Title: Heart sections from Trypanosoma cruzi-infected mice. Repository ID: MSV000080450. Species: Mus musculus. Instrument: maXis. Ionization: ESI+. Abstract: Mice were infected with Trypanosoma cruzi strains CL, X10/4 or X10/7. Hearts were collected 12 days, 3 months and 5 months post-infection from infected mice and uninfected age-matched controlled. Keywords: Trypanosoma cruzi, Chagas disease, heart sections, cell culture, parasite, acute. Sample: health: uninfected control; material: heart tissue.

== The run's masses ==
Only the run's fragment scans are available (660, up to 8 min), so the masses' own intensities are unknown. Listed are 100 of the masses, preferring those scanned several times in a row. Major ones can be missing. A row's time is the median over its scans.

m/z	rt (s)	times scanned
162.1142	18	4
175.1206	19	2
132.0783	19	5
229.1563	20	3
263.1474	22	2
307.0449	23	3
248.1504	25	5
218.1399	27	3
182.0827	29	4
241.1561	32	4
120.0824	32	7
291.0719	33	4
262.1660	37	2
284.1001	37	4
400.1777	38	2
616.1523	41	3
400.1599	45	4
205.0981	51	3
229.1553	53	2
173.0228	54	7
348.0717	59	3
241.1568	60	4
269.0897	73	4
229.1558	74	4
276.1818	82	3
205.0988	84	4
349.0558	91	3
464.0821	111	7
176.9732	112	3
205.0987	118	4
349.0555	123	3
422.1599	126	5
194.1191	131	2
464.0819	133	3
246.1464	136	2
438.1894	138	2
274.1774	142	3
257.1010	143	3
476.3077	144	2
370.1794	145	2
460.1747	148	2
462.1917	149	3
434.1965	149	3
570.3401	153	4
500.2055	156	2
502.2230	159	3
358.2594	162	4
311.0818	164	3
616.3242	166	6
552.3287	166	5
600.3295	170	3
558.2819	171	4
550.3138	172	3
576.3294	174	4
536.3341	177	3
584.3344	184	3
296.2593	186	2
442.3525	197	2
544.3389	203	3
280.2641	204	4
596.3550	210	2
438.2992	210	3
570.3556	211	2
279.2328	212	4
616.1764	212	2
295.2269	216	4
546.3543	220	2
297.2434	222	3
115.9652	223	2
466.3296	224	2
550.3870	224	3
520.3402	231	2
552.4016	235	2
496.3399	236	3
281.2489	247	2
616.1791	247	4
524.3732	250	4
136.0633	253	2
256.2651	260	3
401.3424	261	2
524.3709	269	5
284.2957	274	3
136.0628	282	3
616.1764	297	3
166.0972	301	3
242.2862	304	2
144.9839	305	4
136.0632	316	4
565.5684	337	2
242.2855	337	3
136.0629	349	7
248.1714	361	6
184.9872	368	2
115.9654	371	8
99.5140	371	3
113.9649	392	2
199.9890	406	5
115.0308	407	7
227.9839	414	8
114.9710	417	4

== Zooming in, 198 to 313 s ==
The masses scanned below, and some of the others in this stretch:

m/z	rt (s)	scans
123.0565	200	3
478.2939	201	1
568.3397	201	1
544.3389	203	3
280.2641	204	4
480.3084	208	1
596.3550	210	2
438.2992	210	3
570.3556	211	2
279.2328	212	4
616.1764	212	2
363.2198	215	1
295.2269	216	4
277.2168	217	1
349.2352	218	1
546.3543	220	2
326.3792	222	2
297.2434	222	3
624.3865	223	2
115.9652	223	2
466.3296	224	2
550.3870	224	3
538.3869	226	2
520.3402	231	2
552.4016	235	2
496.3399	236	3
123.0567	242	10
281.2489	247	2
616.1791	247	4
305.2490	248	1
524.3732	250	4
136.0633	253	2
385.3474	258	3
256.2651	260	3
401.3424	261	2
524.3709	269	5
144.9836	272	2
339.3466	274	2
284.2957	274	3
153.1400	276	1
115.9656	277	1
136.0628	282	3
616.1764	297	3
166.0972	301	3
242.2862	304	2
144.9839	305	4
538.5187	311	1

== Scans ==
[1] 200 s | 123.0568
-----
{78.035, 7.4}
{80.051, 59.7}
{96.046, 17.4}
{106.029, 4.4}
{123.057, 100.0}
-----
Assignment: Nicotinamide, NC(=O)c1cccnc1; C6H6N2O, [M+H]+. No standard was run. Estimated probability 0.91.
Structure candidates for C6H6N2O [M+H]+, most likely first:
Nicotinamide, NC(=O)c1cccnc1 (0.91)
not listed (0.09)

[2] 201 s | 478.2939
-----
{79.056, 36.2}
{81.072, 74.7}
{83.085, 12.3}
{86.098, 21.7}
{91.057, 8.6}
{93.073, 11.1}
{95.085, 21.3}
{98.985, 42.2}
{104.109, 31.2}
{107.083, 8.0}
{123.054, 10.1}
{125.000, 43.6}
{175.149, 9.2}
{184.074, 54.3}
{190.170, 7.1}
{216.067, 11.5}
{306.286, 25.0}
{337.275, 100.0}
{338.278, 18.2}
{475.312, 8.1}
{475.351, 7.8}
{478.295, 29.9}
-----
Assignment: The ion is C23H45NO7P+. Estimated probability 1.00.

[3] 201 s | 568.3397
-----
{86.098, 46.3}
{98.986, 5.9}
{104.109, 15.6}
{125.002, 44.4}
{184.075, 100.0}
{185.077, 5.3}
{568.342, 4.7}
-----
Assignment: Lipid: LPC 22:6 (C30H50NO7P, [M+H]+). The chain is known only by its carbons and double bonds.

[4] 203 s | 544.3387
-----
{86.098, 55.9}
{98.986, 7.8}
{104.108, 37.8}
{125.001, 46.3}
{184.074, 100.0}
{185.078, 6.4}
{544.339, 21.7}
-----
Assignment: Fragments are those of a lysophosphatidylcholine. Mass fits LPC 20:4, C28H50NO7P, as [M+H]+. The chain is known only by its carbons and double bonds.

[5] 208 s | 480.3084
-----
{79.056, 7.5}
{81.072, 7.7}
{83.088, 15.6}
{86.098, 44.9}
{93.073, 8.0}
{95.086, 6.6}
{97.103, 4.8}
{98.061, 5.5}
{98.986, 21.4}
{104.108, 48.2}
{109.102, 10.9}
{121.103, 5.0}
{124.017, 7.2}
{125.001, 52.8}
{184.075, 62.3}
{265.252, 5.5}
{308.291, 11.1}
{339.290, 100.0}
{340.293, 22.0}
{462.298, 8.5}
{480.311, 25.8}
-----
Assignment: The ion is C23H47NO7P+. Estimated probability 1.00.

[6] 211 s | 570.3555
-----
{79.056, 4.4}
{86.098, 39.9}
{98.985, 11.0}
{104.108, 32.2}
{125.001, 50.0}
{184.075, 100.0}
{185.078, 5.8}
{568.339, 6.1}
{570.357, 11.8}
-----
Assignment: Lipid: LPC 22:5 (C30H52NO7P, [M+H]+).

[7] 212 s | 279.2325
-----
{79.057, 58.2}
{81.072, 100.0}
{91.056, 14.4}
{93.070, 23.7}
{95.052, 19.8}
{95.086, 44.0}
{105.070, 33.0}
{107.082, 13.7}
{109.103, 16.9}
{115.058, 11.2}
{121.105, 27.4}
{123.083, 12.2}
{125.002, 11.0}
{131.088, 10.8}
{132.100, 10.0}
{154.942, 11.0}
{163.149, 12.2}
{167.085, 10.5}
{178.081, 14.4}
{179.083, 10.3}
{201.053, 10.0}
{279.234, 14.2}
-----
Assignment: The ion is C18H31O2+. Estimated probability 0.99. Class: Fatty Acyls.

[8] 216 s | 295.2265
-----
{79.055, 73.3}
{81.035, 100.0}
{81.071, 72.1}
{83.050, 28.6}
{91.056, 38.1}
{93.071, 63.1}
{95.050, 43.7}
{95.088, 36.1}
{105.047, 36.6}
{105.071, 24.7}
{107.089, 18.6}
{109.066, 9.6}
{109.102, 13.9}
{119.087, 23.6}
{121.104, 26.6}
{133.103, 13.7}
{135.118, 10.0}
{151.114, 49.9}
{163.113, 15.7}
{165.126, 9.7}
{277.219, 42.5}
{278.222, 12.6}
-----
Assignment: Ion formula probably C18H31O3+. Estimated probability 0.80.

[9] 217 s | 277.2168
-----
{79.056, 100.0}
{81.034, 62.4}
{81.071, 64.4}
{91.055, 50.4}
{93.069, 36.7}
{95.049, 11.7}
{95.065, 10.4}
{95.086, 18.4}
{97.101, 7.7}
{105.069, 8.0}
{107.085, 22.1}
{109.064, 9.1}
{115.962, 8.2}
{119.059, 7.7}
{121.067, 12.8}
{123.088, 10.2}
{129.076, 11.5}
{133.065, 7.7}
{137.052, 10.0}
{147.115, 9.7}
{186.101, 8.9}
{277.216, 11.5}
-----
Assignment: The ion is C18H29O2+. Estimated probability 1.00.

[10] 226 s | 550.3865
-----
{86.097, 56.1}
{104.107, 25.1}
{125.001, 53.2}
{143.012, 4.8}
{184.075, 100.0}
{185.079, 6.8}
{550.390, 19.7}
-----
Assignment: [M+H]+ of LPC 20:1, C28H56NO7P (rule-based lipid annotation). The chain is known only by its carbons and double bonds.

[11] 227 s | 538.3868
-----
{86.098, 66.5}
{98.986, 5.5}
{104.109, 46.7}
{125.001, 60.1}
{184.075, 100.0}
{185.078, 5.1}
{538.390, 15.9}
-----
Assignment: Lipid: LPC 19:0 (C27H56NO7P, [M+H]+).

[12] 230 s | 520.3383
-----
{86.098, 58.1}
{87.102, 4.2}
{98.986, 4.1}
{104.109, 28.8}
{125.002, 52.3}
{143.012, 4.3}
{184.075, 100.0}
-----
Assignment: lysophosphatidylcholine; LPC 18:2; C26H50NO7P; [M+H]+.

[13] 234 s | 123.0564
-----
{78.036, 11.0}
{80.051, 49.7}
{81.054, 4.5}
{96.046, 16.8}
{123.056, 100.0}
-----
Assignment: Nicotinamide, NC(=O)c1cccnc1; C6H6N2O, [M+H]+. No standard was run. Estimated probability 0.90.
Structure candidates for C6H6N2O [M+H]+, most likely first:
Nicotinamide, NC(=O)c1cccnc1 (0.90)
not listed (0.10)

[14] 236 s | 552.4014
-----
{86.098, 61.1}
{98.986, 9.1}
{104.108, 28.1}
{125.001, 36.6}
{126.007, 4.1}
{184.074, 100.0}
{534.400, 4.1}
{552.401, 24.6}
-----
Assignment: Level 3: LPC 20:0 | C28H58NO7P | [M+H]+.

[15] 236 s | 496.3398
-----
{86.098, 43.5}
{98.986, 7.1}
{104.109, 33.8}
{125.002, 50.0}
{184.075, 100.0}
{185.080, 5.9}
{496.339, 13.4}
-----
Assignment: LPC 16:0, C24H50NO7P, [M+H]+; lysophosphatidylcholine by its class-specific fragments.

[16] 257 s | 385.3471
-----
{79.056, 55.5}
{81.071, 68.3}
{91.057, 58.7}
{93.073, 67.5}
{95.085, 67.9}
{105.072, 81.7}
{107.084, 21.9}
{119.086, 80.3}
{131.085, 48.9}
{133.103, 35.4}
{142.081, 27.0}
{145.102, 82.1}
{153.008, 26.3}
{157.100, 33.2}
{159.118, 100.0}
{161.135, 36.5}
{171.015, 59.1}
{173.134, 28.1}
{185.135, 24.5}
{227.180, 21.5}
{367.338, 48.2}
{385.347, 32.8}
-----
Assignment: The ion is C27H45O+. Estimated probability 1.00.

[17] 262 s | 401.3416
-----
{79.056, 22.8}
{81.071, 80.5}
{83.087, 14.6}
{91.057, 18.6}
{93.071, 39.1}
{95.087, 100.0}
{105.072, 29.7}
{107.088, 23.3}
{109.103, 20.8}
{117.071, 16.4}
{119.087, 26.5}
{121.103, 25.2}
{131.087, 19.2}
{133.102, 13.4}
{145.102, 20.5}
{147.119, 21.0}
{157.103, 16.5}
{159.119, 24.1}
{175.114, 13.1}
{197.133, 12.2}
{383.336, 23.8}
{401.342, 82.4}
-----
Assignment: C27H45O2+; most likely C27H44O2 as [M+H]+. No structure assigned. Estimated probability 0.95.
Structure candidates for C27H44O2 [M+H]+, most likely first:
7-Oxocholesterol, CC(C)CCCC(C)C1CCC2C3C(=O)C=C4CC(O)CCC4(C)C3CCC12C (0.33)
alfacalcidol, C=C1C(=CC=C2CCCC3(C)C2CCC3C(C)CCCC(C)C)CC(O)CC1O (0.12)
5.alpha.Cholest-7-ene-3.beta.ol-6-one, CC(C)CCCC(C)C1CCC2C3=CC(=O)C4CC(O)CCC4(C)C3CCC21C (0.10)
CC(C)CCCC(C)C1CCC2C3CCC4C(O)C(=O)C=CC4(C)C3CCC12C (0.09)
CC(C)CCCC(C)C1CCC2C3CCC4CC(=O)C(=O)CC4(C)C3CCC12C (0.04)
not listed (0.32)

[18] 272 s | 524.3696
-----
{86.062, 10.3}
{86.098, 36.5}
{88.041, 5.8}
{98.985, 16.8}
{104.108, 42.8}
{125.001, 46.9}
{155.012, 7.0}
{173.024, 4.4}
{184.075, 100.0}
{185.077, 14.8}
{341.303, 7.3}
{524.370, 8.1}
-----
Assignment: Level 3: LPC 18:0 | C26H54NO7P | [M+H]+.

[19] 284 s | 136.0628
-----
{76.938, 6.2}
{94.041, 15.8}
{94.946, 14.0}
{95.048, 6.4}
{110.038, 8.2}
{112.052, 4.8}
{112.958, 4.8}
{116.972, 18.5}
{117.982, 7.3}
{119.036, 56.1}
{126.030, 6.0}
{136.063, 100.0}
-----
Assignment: The ion is C5H6N5+. Estimated probability 0.96.

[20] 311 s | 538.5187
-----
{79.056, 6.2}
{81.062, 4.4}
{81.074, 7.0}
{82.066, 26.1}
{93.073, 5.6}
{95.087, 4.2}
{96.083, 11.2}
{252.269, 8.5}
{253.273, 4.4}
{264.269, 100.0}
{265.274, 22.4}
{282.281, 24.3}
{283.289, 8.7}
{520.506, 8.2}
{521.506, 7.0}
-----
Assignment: The fragments point to ceramide: Cer 18:1;O2/16:0, C34H67NO3, [M+H]+.

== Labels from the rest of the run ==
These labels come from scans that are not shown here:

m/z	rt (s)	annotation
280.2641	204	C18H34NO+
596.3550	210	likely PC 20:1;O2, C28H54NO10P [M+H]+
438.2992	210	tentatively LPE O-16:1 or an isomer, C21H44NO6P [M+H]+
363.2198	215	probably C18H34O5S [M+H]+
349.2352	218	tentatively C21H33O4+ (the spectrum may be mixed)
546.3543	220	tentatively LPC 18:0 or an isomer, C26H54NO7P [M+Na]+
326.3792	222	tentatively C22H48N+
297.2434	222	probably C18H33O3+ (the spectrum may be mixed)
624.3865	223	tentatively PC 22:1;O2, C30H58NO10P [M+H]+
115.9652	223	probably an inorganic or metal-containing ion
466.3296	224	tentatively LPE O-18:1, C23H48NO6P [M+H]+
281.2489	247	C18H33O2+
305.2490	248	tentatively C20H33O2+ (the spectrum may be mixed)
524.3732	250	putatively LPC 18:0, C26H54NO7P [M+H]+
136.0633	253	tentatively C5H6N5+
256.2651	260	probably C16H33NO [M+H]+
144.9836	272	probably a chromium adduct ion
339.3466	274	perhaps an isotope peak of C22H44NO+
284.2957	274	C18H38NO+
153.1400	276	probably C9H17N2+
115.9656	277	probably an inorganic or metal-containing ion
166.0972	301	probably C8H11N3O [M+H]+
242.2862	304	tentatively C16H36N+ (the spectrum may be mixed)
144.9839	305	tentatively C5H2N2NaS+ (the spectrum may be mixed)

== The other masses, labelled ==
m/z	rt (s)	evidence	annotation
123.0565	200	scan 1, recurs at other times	Nicotinamide, C6H6N2O [M+H]+ (perhaps background, or a peak's tail)
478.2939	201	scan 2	C23H45NO7P+
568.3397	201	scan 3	LPC 22:6, C30H50NO7P [M+H]+
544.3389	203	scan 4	LPC 20:4, C28H50NO7P [M+H]+
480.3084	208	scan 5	C23H47NO7P+
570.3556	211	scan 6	LPC 22:5, C30H52NO7P [M+H]+
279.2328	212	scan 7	C18H31O2+
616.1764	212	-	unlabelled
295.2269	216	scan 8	tentatively C18H31O3+
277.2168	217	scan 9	C18H29O2+
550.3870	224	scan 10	LPC 20:1, C28H56NO7P [M+H]+
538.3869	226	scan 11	LPC 19:0, C27H56NO7P [M+H]+
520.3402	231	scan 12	LPC 18:2, C26H50NO7P [M+H]+
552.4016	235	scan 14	LPC 20:0, C28H58NO7P [M+H]+
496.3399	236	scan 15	LPC 16:0, C24H50NO7P [M+H]+
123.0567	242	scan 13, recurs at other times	Nicotinamide, C6H6N2O [M+H]+ (perhaps background, or a peak's tail)
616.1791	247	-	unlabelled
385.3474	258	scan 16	C27H45O+
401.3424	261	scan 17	probably C27H44O2 [M+H]+
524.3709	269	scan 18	LPC 18:0, C26H54NO7P [M+H]+
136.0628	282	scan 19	C5H6N5+
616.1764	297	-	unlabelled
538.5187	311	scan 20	Cer 18:1;O2/16:0, C34H67NO3 [M+H]+